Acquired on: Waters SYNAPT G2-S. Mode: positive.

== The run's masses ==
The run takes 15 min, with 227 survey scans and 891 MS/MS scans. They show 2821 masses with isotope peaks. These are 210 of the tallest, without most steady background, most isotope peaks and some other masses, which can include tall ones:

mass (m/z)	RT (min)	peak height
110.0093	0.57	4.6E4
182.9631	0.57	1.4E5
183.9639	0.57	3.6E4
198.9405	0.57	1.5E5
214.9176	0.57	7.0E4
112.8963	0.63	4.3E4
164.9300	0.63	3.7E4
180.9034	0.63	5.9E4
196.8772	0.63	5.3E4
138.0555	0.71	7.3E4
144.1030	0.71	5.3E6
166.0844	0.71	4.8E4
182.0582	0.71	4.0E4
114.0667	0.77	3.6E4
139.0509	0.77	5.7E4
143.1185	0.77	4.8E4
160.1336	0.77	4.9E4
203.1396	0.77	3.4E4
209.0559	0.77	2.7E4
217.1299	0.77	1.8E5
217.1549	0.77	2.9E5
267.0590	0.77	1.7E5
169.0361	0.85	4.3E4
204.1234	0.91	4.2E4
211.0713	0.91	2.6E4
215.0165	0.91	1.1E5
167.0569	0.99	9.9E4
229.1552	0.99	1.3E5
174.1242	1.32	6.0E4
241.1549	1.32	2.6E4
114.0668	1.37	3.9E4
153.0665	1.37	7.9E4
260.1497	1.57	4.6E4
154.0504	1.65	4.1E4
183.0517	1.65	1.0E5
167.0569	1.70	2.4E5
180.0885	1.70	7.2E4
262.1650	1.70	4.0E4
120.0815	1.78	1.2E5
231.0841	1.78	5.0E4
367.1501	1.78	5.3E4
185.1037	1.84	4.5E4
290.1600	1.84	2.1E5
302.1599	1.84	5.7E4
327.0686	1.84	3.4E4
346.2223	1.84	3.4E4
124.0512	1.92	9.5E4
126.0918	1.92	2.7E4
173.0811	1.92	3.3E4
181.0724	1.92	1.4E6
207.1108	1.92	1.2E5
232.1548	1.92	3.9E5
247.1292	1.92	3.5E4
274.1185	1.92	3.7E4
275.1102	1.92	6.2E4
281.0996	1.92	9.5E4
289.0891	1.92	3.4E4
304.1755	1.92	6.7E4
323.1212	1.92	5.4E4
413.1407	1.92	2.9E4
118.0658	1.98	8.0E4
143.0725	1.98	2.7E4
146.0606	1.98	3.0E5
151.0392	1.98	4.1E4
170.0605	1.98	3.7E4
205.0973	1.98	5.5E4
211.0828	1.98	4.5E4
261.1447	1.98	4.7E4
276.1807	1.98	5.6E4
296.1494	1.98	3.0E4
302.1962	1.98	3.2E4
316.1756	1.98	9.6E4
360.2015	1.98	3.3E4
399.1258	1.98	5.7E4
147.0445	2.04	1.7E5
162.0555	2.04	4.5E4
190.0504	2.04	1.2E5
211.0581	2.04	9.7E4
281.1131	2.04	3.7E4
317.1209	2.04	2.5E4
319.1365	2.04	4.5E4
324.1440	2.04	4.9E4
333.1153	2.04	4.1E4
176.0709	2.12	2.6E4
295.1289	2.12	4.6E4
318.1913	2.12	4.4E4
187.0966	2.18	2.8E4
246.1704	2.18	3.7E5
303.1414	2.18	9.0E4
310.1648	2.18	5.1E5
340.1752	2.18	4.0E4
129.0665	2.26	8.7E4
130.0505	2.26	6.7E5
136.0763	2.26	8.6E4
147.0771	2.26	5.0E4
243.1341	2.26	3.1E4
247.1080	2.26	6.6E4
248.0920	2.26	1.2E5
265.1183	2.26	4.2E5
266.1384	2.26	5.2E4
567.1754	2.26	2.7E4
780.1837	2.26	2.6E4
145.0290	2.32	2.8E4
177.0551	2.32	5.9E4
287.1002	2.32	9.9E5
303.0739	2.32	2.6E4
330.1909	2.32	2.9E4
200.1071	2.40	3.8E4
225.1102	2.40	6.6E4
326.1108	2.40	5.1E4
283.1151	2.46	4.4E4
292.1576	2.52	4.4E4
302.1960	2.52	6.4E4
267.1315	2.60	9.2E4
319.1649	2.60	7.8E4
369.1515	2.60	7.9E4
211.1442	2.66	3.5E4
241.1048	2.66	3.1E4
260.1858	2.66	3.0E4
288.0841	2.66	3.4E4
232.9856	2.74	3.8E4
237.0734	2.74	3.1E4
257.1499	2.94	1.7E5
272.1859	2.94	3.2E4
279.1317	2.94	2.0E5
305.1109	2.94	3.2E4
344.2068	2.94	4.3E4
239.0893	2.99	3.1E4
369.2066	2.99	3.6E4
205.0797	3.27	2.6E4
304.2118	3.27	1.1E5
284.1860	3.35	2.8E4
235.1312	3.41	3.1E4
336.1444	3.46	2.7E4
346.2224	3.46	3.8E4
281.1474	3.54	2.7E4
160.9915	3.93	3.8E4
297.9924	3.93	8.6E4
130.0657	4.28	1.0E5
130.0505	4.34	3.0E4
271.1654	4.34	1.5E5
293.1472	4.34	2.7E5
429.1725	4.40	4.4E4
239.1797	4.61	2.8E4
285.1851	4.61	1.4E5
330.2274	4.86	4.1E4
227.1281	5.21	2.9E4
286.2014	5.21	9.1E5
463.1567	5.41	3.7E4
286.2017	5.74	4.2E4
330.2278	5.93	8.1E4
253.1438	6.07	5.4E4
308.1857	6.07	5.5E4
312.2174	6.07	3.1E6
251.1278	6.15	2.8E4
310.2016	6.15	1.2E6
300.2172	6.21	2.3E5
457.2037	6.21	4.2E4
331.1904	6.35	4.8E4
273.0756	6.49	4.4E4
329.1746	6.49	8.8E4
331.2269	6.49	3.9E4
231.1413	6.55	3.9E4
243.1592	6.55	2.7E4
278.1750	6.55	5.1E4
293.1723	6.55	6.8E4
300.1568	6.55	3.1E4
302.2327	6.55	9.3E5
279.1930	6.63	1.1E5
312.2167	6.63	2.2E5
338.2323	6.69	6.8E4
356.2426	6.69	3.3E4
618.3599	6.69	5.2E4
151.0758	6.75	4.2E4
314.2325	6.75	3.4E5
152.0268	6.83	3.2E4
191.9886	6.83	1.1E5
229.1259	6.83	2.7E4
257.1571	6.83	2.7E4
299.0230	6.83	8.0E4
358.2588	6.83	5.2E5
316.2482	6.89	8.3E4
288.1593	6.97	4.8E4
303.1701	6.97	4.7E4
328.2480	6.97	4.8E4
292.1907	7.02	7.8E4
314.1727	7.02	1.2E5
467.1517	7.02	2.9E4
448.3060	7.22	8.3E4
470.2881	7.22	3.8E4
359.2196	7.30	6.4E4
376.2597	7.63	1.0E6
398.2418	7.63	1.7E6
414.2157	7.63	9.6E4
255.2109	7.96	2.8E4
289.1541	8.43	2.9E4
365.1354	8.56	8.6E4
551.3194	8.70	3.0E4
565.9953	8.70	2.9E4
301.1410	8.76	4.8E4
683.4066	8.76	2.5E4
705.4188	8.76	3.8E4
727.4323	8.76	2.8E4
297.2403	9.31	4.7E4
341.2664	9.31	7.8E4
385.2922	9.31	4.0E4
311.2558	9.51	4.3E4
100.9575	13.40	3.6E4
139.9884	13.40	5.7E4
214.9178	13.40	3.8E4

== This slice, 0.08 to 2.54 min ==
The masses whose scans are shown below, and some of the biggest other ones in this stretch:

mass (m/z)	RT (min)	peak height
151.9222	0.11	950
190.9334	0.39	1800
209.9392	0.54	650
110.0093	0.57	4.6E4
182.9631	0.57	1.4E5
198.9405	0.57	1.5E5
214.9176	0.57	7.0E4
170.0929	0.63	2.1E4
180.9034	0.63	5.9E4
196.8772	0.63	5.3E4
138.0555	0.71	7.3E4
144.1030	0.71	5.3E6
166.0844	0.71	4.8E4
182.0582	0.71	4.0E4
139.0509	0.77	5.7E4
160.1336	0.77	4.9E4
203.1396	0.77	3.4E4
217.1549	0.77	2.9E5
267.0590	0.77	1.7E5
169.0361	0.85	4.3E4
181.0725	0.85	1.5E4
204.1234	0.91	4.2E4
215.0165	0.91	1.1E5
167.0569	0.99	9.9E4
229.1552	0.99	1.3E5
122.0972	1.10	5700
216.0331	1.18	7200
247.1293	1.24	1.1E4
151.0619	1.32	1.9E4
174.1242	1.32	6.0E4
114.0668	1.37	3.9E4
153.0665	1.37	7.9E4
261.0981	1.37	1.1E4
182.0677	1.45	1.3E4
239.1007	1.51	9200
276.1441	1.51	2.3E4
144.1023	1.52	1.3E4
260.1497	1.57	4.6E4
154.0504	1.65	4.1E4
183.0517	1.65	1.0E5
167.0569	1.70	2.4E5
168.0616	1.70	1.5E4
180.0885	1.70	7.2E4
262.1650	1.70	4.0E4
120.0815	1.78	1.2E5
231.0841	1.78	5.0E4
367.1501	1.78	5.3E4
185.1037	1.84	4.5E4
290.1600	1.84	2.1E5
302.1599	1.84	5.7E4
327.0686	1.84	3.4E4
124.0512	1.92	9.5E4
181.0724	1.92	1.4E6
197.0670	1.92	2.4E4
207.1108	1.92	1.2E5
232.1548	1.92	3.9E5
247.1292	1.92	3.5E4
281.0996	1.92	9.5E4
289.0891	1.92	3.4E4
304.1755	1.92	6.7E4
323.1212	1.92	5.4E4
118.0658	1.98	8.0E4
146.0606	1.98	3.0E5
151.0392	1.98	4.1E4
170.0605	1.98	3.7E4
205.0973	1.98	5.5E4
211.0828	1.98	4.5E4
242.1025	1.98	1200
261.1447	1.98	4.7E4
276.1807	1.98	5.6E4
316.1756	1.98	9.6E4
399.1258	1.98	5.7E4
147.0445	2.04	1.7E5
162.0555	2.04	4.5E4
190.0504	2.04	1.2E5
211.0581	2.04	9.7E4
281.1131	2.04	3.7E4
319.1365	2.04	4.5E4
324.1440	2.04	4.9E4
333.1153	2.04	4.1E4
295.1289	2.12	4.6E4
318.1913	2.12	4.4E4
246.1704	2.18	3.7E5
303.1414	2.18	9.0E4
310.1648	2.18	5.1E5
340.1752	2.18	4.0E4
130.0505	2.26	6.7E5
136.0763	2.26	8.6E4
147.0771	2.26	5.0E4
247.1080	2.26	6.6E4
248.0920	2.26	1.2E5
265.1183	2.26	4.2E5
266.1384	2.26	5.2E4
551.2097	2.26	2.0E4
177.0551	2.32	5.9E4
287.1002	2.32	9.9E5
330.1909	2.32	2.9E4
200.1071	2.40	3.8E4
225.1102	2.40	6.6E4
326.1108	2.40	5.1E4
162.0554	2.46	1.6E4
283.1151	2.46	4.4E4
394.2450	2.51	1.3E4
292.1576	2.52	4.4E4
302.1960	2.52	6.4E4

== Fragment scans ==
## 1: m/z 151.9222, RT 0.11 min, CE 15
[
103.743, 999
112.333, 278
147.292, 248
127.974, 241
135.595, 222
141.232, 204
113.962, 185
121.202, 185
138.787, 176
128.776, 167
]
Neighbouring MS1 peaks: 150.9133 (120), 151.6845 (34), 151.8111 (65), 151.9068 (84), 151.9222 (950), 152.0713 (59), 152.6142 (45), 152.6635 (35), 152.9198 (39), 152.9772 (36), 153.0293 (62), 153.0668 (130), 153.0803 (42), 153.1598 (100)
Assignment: Likely inorganic or metal-containing ion.

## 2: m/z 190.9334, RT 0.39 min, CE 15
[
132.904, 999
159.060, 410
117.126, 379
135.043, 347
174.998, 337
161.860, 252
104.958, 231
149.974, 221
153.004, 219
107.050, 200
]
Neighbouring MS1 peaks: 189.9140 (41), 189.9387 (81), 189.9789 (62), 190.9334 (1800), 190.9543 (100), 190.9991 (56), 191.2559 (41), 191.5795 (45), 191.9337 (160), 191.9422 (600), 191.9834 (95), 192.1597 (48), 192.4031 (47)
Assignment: Likely inorganic or metal-containing ion. A better scan would help confirm this.

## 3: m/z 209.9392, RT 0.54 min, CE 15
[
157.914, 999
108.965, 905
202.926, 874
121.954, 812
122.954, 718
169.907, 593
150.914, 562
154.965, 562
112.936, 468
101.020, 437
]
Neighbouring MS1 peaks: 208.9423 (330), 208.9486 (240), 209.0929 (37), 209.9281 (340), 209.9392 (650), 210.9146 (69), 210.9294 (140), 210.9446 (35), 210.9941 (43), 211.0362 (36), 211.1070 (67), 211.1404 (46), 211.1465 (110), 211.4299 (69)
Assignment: Likely inorganic or metal-containing ion. A better scan would help confirm this.

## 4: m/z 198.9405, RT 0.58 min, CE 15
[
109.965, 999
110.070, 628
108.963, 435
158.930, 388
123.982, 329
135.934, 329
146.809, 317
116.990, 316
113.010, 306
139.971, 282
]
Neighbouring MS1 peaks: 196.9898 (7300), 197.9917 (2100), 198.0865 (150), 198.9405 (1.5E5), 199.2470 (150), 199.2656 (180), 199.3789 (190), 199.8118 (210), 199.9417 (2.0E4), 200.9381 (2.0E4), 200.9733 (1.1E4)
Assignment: Not annotated.

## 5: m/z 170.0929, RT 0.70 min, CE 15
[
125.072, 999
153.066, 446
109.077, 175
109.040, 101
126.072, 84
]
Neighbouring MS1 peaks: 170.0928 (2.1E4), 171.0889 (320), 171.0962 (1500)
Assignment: Ion C7H12N3O2+, likely [M+H]+ of C7H11N3O2; structure open.
Annotated peaks:
- 109.040: C5H5N2O+
- 109.077: C6H9N2+
- 125.072: C6H9N2O+
- 153.066: C7H9N2O2+
Possible structures for C7H11N3O2 [M+H]+ (probability):
- 2-amino-2-(1,5-dimethylpyrazol-3-yl)acetic acid, Cc1cc(C(N)C(=O)O)nn1C, p=22%
- 1-Methyl-L-histidine, Cn1cnc(CC(N)C(=O)O)c1, p=10%
- none of these, p=68%

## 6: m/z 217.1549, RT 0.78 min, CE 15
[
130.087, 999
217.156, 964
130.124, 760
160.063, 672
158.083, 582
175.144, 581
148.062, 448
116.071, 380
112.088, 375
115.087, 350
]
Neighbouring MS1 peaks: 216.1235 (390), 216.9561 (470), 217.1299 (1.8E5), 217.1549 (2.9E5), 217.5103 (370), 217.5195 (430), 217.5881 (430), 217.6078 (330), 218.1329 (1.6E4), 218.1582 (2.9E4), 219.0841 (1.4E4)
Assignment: Ion C10H21N2O3+, likely [M+H]+ of C10H20N2O3; structure open.
Annotated peaks:
- 115.087: C5H11N2O+
- 116.071: C5H10NO2+
- 130.087: C6H12NO2+
- 130.124: C7H16NO+
- 175.144: C8H19N2O2+
- 217.156: precursor
Possible structures for C10H20N2O3 [M+H]+ (probability):
- CC(=O)NC(CCCNC(C)C)C(=O)O (in silico), p=21%
- none of these, p=79%

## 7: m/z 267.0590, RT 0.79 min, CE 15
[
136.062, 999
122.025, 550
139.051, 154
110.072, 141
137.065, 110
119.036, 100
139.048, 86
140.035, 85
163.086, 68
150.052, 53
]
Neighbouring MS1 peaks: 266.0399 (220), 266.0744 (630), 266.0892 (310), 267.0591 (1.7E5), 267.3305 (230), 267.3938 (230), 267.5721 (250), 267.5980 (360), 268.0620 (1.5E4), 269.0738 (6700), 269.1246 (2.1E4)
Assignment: By mass alone: 140.035 C6H6NO3+. Ranked ion formulas (unconfirmed): C11H11N2O6+, score 0.10; C9H12N2NaO6+, score 0.08.

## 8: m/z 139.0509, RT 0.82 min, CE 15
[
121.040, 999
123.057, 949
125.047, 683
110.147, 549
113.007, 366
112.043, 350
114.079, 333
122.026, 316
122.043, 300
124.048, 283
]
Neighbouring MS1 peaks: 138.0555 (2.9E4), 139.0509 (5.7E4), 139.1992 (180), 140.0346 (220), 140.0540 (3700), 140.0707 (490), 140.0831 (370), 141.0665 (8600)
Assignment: Ion C6H7N2O2+, likely [M+H]+ of C6H6N2O2; structure open.

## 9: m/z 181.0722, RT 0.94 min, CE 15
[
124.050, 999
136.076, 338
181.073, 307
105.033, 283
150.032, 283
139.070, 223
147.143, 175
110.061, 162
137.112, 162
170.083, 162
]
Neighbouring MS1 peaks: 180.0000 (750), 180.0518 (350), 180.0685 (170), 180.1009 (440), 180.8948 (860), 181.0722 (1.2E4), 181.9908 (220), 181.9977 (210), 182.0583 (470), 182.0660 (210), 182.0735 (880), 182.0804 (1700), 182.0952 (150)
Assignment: Tentative composition C7H9N4O2+.

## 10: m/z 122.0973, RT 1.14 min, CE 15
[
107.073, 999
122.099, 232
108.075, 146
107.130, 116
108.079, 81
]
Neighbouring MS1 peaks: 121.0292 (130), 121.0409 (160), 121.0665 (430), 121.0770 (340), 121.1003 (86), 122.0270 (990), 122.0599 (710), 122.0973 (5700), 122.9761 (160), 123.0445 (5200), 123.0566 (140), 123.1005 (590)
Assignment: Ion C8H12N+, likely [M+H]+ of C8H11N; structure open. A better scan would help confirm this.
Possible structures for C8H11N [M+H]+ (probability):
- N,N-Dimethylaniline, CN(C)c1ccccc1, p=23%
- 2,4-Dimethylaniline, Cc1ccc(N)c(C)c1, p=11%
- 3,4-Dimethylaniline, Cc1ccc(N)cc1C, p=9%
- none of these, p=57%

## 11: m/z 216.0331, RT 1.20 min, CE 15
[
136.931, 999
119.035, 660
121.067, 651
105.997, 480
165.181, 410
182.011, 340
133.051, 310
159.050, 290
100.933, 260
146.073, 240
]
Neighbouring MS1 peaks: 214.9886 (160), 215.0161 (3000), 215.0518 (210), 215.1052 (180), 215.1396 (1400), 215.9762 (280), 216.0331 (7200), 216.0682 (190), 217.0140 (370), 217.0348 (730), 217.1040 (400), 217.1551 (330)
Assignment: Tentative composition C8H10NO4S+. A better scan would help confirm this. Some main peaks are unassigned, so the spectrum may be mixed.

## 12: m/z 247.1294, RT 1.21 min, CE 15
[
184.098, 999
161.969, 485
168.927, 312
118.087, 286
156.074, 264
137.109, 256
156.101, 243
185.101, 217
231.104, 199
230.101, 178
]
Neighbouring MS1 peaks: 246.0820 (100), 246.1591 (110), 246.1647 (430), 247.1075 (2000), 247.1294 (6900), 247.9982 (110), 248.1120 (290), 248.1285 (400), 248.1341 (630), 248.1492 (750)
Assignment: Tentative composition C10H19N2O5+. Some main peaks are unassigned, so the spectrum may be mixed.

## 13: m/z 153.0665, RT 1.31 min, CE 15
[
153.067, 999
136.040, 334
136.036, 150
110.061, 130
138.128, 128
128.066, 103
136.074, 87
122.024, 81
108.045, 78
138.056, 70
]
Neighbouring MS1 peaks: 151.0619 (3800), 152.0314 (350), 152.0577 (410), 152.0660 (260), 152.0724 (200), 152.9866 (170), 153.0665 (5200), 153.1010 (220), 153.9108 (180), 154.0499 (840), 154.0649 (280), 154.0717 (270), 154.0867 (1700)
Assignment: Tentative composition C7H9N2O2+.

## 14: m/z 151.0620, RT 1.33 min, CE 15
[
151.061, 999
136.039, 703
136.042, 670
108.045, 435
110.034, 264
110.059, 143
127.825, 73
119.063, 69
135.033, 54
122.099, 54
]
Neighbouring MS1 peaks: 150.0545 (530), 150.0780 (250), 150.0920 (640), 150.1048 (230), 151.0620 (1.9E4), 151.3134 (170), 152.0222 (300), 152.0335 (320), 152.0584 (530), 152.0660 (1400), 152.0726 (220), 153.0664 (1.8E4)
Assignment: Tentative composition C6H7N4O+.

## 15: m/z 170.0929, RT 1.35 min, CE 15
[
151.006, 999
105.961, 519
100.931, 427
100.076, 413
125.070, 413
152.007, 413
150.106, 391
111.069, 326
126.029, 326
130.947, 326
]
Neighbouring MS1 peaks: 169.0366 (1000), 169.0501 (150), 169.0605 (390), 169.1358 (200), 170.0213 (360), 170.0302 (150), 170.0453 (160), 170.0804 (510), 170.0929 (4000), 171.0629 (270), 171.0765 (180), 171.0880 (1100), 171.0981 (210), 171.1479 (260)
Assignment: Ion formula C7H12N3O2+; adduct and structure open. A better scan would help confirm this. Some main peaks are unassigned, so the spectrum may be mixed.

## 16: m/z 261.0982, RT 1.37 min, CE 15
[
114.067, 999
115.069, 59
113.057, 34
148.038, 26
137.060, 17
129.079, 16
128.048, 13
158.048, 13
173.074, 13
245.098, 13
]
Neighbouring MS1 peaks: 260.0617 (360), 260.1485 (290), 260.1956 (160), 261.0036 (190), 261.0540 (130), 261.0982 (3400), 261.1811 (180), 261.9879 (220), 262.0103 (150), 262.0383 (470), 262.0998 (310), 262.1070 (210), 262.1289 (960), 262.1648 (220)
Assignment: Tentative composition C12H13N4O3+.
Annotated peaks:
- 114.067: C4H8N3O+

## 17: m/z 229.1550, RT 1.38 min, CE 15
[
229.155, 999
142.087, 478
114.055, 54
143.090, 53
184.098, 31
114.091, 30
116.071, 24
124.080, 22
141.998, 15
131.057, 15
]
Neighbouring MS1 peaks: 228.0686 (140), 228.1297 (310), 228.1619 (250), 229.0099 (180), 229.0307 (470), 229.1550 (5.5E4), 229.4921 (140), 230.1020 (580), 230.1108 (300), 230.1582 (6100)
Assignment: Tentatively Tmap, CC(C(=O)N1CCCC1C(=O)[O-])[N+](C)(C)C (C11H21N2O3, [M]+).
Annotated peaks:
- 114.055: C5H8NO2+
- 114.091: C6H12NO+
- 116.071: C5H10NO2+
- 142.087: C7H12NO2+
- 184.098: C9H14NO3+
- 229.155: precursor
Possible structures (probability):
- Tmap, CC(C(=O)N1CCCC1C(=O)[O-])[N+](C)(C)C as [M]+, p=64%
- C[N+](C)(C)CCC(=O)N1CCCC1C(=O)O as [M]+ (in silico), p=3%
- none of these, p=33%

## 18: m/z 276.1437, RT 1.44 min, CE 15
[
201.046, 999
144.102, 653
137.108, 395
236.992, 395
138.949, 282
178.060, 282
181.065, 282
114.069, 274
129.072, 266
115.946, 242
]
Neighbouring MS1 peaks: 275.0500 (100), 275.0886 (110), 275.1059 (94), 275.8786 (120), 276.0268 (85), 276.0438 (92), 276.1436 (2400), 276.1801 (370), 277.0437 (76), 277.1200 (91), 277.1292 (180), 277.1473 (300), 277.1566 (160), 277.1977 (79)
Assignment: Neutral losses: C5H8O4 to 144.102. By mass alone: 137.108 C8H13N2+.

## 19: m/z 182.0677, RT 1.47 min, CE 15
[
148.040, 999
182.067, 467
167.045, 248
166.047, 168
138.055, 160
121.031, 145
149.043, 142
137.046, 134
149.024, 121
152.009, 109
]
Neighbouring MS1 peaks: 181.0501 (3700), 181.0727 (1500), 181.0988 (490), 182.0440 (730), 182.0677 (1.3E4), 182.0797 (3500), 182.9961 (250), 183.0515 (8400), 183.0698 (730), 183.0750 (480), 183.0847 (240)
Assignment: Ion formula C6H8N5O2+; adduct and structure open. A better scan would help confirm this. Some main peaks are unassigned, so the spectrum may be mixed.

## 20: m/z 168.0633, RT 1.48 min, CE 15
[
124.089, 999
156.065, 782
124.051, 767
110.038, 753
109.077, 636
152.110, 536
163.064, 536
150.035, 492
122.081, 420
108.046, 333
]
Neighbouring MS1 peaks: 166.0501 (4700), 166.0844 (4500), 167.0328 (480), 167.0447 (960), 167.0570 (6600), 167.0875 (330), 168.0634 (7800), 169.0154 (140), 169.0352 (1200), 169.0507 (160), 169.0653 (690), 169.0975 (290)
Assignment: Not annotated.

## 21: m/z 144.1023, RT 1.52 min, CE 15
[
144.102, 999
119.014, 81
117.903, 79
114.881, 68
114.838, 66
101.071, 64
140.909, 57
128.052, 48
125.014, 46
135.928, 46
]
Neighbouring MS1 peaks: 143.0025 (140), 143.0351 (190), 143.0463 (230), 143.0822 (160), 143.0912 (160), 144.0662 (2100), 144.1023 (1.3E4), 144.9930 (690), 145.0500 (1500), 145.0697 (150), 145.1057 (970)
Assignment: Ion formula C7H14NO2+; adduct and structure open. A better scan would help confirm this.

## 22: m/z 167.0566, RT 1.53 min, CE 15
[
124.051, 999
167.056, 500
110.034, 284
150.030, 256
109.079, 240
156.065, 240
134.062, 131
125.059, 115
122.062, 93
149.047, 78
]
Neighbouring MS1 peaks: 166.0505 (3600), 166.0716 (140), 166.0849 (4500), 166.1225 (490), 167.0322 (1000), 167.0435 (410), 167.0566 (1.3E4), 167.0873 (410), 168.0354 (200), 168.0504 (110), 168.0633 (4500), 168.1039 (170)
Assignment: Ion C6H7N4O2+, likely [M+H]+ of C6H6N4O2; structure open. A better scan would help confirm this.
Annotated peaks:
- 110.034: C4H4N3O+
- 124.051: C5H6N3O+
- 149.047: C6H5N4O+
- 150.030: C6H4N3O2+
- 167.056: precursor

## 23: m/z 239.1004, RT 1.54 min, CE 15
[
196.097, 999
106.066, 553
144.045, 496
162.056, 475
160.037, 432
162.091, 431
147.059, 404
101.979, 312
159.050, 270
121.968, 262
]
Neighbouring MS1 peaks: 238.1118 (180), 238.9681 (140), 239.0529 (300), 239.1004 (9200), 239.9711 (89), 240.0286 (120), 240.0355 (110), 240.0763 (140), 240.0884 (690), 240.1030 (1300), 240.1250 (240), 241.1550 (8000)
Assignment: Ranked ion formulas (unconfirmed): C11H15N2O4+, score 0.15.

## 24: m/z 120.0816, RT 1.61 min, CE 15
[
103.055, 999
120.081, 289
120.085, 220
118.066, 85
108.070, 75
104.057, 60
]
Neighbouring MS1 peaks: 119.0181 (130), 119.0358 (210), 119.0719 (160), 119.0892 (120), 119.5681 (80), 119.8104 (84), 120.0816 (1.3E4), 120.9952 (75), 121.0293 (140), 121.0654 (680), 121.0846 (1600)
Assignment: Ion formula C8H10N+; adduct and structure open.
Annotated peaks:
- 103.055: C8H7+
- 120.081: precursor

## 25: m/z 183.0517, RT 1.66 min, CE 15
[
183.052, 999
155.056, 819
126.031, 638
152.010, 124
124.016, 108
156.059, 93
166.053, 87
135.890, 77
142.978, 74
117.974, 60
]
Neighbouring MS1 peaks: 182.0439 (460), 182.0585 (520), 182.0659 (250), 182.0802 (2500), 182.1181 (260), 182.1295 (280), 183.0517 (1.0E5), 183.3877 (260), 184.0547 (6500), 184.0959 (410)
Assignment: Ion C6H7N4O3+, likely [M+H]+ of C6H6N4O3; structure open. Likely class: Imidazopyrimidines. A better scan would help confirm this.
Annotated peaks:
- 126.031: C4H4N3O2+
- 155.056: C5H7N4O2+
- 183.052: precursor
Possible structures for C6H6N4O3 [M+H]+ (probability):
- 1-methyluric acid, Cn1c(=O)[nH]c2[nH]c(=O)[nH]c2c1=O, p=44%
- CN1C(=O)NC(=N)C(=NC=O)C1=O, p=11%
- 2-methoxy-7,9-dihydro-1H-purine-6,8-dione, COc1nc2[nH]c(=O)[nH]c2c(=O)[nH]1, p=5%
- none of these, p=40%

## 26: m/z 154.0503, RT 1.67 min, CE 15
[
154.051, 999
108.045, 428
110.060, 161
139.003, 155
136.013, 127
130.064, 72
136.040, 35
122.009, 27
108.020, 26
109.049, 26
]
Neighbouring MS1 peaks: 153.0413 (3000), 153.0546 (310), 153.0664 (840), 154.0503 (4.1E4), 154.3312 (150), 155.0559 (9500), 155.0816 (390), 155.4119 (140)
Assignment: Neutral losses: CO2 to 110.060, CH2O2 to 108.045.

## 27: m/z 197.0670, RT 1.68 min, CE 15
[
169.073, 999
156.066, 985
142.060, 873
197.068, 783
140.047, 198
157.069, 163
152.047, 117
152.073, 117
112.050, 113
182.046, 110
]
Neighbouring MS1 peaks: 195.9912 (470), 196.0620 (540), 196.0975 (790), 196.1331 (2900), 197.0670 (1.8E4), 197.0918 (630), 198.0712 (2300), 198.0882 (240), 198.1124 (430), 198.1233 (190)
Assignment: Ion formula C7H9N4O3+; adduct and structure open.
Annotated peaks:
- 112.050: C4H6N3O+
- 142.060: C5H8N3O2+
- 169.073: C6H9N4O2+
- 197.068: precursor

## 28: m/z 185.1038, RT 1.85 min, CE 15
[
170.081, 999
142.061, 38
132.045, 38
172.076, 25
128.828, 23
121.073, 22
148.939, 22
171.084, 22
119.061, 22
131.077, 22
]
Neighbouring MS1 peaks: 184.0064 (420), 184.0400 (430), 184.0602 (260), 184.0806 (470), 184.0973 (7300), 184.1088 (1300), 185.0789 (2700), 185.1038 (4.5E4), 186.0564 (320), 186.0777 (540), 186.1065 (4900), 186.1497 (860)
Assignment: Ion C7H13N4O2+, likely [M+H]+ of C7H12N4O2; structure open.

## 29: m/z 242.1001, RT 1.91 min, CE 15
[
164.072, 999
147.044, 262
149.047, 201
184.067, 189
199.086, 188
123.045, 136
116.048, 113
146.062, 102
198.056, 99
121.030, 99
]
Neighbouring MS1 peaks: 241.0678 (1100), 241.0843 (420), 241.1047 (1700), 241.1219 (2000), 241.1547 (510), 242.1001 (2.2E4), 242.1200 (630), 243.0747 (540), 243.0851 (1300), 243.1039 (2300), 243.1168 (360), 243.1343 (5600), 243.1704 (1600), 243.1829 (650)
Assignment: [M+Na]+ of C9H17NO5, probably pantothenic acid, CC(C)(CO)C(O)C(=O)NCCC(=O)O. This ion alone may not settle the call.
Annotated peaks:
- 123.045: C7H7O2+
- 147.044: C9H7O2+
- 164.072: C9H10NO2+

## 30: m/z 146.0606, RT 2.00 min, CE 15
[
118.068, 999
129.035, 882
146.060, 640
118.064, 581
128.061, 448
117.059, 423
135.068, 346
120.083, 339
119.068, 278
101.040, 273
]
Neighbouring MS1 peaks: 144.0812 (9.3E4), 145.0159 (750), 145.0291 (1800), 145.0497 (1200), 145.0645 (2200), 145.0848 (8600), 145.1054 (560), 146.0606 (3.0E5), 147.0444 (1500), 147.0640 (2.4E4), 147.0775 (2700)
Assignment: Ion formula C9H8NO+; adduct and structure open. May be an in-source fragment.

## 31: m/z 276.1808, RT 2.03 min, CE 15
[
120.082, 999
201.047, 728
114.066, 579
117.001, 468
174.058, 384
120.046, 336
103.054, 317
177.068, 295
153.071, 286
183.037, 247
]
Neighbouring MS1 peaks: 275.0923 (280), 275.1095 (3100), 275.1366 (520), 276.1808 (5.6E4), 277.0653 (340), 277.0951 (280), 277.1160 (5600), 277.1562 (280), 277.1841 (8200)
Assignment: By mass alone: 120.082 C8H10N+. Often a marker: 120.082 (phenylalanine immonium); isomers are possible.

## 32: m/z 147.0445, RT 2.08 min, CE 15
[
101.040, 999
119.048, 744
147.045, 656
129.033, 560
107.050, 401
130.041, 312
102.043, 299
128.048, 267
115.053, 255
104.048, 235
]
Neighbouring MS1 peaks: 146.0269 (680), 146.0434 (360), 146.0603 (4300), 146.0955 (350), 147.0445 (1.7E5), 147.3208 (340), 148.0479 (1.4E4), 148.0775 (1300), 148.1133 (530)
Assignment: Ion formula C9H7O2+; adduct and structure open.
Annotated peaks:
- 101.040: C8H5+
- 119.048: C8H7O+
- 129.033: C9H5O+
- 147.045: precursor

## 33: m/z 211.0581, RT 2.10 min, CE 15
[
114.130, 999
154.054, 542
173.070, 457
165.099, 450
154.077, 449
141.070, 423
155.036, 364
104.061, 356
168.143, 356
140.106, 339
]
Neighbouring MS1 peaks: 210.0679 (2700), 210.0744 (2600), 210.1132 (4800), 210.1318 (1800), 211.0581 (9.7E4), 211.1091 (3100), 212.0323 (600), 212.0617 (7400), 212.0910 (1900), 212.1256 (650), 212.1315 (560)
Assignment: No annotation.

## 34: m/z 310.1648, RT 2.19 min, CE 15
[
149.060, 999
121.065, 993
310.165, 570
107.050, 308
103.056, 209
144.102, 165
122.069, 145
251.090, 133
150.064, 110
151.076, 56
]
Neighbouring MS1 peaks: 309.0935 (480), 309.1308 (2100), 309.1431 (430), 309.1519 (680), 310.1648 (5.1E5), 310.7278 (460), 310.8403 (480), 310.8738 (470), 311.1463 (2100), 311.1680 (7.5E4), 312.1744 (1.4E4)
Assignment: Ion formula C16H24NO5+; adduct and structure open.
Annotated peaks:
- 103.056: C8H7+
- 107.050: C7H7O+
- 121.065: C8H9O+
- 144.102: C7H14NO2+
- 149.060: C9H9O2+
- 151.076: C9H11O2+
- 251.090: C13H15O5+
- 310.165: precursor

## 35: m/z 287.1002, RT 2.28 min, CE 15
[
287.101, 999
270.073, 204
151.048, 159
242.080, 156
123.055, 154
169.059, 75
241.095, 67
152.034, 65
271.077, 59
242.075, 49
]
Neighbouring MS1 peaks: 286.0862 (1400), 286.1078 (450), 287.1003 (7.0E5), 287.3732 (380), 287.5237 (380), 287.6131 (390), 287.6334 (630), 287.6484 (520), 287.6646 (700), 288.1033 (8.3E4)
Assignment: Tentatively Phenylacetylglutamine, NC(=O)CCC(NC(=O)Cc1ccccc1)C(=O)O (C13H16N2O4, [M+Na]+). Likely class: Carboxylic acids and derivatives.
Annotated peaks:
- 123.055: C6H7N2O+
- 151.048: C5H8N2NaO2+
- 152.034: C7H6NO3+
- 169.059: C5H10N2NaO3+
- 241.095: C12H14N2NaO2+
- 242.080: C12H13NNaO3+
- 270.073: C13H13NNaO4+
- 287.101: precursor
Possible structures for C13H16N2O4 [M+Na]+ (probability):
- Phenylacetylglutamine, NC(=O)CCC(NC(=O)Cc1ccccc1)C(=O)O, p=61%
- none of these, p=39%

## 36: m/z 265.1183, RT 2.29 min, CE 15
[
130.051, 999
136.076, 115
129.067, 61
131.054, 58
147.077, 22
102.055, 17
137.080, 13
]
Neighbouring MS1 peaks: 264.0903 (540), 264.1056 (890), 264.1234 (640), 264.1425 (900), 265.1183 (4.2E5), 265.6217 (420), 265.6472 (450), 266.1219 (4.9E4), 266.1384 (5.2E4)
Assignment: Elutes with scan 35, and the two masses fit one molecule, C13H16N2O4, as [M+Na]+ there and [M+H]+ here. Phenylacetylglutamine, NC(=O)CCC(NC(=O)Cc1ccccc1)C(=O)O; C13H16N2O4, [M+H]+. No standard was run. Likely class: Carboxylic acids and derivatives.
Annotated peaks:
- 129.067: C5H9N2O2+
- 130.051: C5H8NO3+ from *C(CCC(N)=O)C(=O)O
- 136.076: C8H10NO+ from *NC(=O)Cc1ccccc1
Possible structures for C13H16N2O4 [M+H]+ (probability):
- Phenylacetylglutamine, NC(=O)CCC(NC(=O)Cc1ccccc1)C(=O)O, p=94%
- none of these, p=6%

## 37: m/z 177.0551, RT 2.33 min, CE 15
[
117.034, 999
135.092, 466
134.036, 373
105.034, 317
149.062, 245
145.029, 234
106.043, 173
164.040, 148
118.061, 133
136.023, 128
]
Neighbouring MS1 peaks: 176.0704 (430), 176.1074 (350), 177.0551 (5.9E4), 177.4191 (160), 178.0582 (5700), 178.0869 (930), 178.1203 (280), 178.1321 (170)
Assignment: Tentative composition C10H9O3+.
Annotated peaks:
- 105.034: C7H5O+
- 117.034: C8H5O+
- 145.029: C9H5O2+

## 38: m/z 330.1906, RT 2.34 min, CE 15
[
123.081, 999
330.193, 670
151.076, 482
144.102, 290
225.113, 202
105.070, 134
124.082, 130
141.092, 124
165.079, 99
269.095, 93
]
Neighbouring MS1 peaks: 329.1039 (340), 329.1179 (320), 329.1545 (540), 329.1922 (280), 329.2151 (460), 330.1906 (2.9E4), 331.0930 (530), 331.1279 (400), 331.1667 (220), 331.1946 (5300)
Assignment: A weak lead: CAR 9:2;O2, C16H27NO6, [M+H]+. A better scan would help confirm this.
Annotated peaks:
- 105.070: C8H9+
- 123.081: C8H11O+
- 141.092: C8H13O2+
- 144.102: C7H14NO2+
- 151.076: C9H11O2+
- 225.113: C12H17O4+
- 330.193: precursor

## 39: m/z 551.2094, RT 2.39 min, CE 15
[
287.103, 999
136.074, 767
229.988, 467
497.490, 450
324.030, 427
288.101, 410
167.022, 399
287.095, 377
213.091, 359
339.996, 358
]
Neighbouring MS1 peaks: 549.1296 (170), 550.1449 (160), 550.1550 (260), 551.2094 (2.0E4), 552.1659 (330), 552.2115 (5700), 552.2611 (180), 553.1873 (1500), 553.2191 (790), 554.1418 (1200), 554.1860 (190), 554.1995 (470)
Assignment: Elutes with scan 36, and the two masses fit one molecule, C13H16N2O4, as [M+H]+ there and [2M+Na]+ here. Tentatively Phenylacetylglutamine, NC(=O)CCC(NC(=O)Cc1ccccc1)C(=O)O (C13H16N2O4, [2M+Na]+). This ion alone may not settle the call.
Annotated peaks:
- 213.091: C14H13O2+

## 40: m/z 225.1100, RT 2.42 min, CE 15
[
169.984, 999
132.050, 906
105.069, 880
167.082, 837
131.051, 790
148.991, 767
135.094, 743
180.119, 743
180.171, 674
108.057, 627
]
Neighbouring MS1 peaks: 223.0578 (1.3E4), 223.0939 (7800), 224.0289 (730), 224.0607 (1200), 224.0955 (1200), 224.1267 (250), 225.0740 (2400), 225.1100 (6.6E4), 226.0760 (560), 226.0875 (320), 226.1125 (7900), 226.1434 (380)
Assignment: Tentative composition C10H18NaO4+. This spectrum alone may not be enough to confirm it. Some main peaks are unassigned, so the spectrum may be mixed.

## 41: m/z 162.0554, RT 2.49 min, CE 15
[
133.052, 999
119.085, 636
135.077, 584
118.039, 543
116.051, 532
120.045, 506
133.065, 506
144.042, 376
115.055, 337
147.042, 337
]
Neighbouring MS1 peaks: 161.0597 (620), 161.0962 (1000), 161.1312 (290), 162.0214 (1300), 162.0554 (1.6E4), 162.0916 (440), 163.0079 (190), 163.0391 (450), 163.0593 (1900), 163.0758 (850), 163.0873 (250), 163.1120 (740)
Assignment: Ion C9H8NO2+, likely [M+H]+ of C9H7NO2; structure open. Some main peaks are unassigned, so the spectrum may be mixed.

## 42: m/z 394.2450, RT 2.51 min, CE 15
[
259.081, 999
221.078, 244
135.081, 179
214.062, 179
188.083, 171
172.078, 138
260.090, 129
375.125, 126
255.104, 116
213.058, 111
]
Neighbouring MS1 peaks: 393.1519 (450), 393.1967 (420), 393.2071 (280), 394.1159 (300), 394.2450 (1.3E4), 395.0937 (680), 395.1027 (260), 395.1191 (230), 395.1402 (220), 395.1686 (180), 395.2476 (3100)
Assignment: Unassigned.

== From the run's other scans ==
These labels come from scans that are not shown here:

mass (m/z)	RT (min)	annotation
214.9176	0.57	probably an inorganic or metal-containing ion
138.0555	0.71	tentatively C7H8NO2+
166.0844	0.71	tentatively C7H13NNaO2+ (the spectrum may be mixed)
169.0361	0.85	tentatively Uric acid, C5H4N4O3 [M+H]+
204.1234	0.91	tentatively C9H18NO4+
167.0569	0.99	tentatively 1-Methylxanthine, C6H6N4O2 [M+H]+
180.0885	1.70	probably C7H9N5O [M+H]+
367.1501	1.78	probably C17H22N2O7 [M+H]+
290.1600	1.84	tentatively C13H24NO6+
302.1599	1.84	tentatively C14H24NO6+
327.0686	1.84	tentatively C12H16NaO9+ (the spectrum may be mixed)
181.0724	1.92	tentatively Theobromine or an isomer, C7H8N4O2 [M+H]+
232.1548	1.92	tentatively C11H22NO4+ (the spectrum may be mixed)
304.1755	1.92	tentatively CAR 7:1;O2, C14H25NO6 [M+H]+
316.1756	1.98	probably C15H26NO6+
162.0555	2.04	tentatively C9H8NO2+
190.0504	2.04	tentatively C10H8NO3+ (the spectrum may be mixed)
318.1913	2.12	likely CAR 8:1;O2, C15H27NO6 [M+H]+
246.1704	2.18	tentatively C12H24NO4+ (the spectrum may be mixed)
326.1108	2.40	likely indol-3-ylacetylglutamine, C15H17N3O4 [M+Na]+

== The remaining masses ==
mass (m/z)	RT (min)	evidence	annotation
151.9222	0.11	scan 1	probably an inorganic or metal-containing ion
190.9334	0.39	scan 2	probably an inorganic or metal-containing ion
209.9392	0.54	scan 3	probably an inorganic or metal-containing ion
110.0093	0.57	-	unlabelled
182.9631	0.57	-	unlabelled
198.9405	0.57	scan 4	unlabelled
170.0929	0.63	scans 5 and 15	probably C7H11N3O2 [M+H]+
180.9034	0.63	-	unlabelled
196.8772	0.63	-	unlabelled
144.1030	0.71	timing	probably [M+H]+ of the molecule that gives 166.0844 (tentatively C7H13NO2)
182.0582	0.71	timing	probably [M+K]+ of the molecule that gives 166.0844 (tentatively C7H13NO2)
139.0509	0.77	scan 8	probably C6H6N2O2 [M+H]+
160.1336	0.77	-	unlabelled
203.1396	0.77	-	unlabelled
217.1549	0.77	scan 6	probably C10H20N2O3 [M+H]+
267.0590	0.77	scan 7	unlabelled
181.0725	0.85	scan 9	tentatively C7H9N4O2+
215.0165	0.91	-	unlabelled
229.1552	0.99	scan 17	tentatively Tmap, C11H21N2O3 [M]+
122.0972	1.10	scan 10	probably C8H11N [M+H]+
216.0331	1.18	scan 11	tentatively C8H10NO4S+ (the spectrum may be mixed)
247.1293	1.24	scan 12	tentatively C10H19N2O5+ (the spectrum may be mixed)
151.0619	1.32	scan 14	tentatively C6H7N4O+
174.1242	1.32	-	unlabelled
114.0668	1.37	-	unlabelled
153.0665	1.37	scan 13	tentatively C7H9N2O2+
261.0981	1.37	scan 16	tentatively C12H13N4O3+
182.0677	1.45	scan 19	probably C6H8N5O2+ (the spectrum may be mixed)
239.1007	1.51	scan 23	unlabelled
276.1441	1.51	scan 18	unlabelled
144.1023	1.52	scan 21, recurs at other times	probably C7H14NO2+ (perhaps background, or a peak's tail)
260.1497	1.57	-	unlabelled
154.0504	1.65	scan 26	unlabelled
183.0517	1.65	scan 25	probably C6H6N4O3 [M+H]+
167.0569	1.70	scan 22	probably C6H6N4O2 [M+H]+
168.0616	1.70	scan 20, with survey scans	probably an isotope peak of 167.0569
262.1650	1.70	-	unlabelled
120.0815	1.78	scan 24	C8H10N+
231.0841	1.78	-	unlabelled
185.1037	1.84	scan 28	probably C7H12N4O2 [M+H]+
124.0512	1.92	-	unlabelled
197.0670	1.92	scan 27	C7H9N4O3+
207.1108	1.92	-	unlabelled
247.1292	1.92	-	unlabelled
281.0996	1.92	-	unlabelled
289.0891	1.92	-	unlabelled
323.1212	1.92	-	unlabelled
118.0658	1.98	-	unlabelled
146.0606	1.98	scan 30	probably C9H8NO+
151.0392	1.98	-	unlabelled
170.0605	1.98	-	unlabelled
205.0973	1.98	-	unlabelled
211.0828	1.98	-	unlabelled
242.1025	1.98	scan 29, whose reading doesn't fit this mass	unlabelled
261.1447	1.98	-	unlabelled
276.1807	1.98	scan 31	unlabelled
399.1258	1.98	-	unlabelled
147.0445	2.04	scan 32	C9H7O2+
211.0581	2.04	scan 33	unlabelled
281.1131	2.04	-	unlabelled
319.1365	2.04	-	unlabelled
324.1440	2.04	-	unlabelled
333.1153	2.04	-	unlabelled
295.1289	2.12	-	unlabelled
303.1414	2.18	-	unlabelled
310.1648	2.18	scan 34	C16H24NO5+
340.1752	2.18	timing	probably [M+Na]+ of the molecule that gives 318.1913 (likely CAR 8:1;O2)
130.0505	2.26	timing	probably an in-source fragment of the molecule that gives 265.1183 (Phenylacetylglutamine)
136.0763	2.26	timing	probably an in-source fragment of the molecule that gives 265.1183 (Phenylacetylglutamine)
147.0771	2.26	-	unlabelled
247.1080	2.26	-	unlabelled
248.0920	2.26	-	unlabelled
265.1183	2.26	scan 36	Phenylacetylglutamine, C13H16N2O4 [M+H]+
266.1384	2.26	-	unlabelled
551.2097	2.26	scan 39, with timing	probably [2M+Na]+ of the molecule that gives 265.1183 (Phenylacetylglutamine)
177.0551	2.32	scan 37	tentatively C10H9O3+
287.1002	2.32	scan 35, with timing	probably [M+Na]+ of the molecule that gives 265.1183 (Phenylacetylglutamine)
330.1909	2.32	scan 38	tentatively CAR 9:2;O2, C16H27NO6 [M+H]+
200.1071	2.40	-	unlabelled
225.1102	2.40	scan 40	tentatively C10H18NaO4+ (the spectrum may be mixed)
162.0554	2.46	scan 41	probably C9H7NO2 [M+H]+ (the spectrum may be mixed)
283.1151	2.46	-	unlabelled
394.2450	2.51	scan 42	unlabelled
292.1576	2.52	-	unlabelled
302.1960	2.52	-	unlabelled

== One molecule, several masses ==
- At 0.71 min, 3 masses probably come from one molecule, C7H13NO2: 166.0844 [M+Na]+, 144.1030 [M+H]+ and 182.0582 [M+K]+.
- At 2.12 min, 2 masses probably come from one molecule, likely CAR 8:1;O2 (C15H27NO6): 318.1913 [M+H]+ and 340.1752 [M+Na]+.
- At 2.26 min, 5 masses probably come from one molecule, Phenylacetylglutamine (C13H16N2O4): 265.1183 [M+H]+, 287.1002 [M+Na]+, 551.2097 [2M+Na]+, 130.0505 fragment and 136.0763 fragment.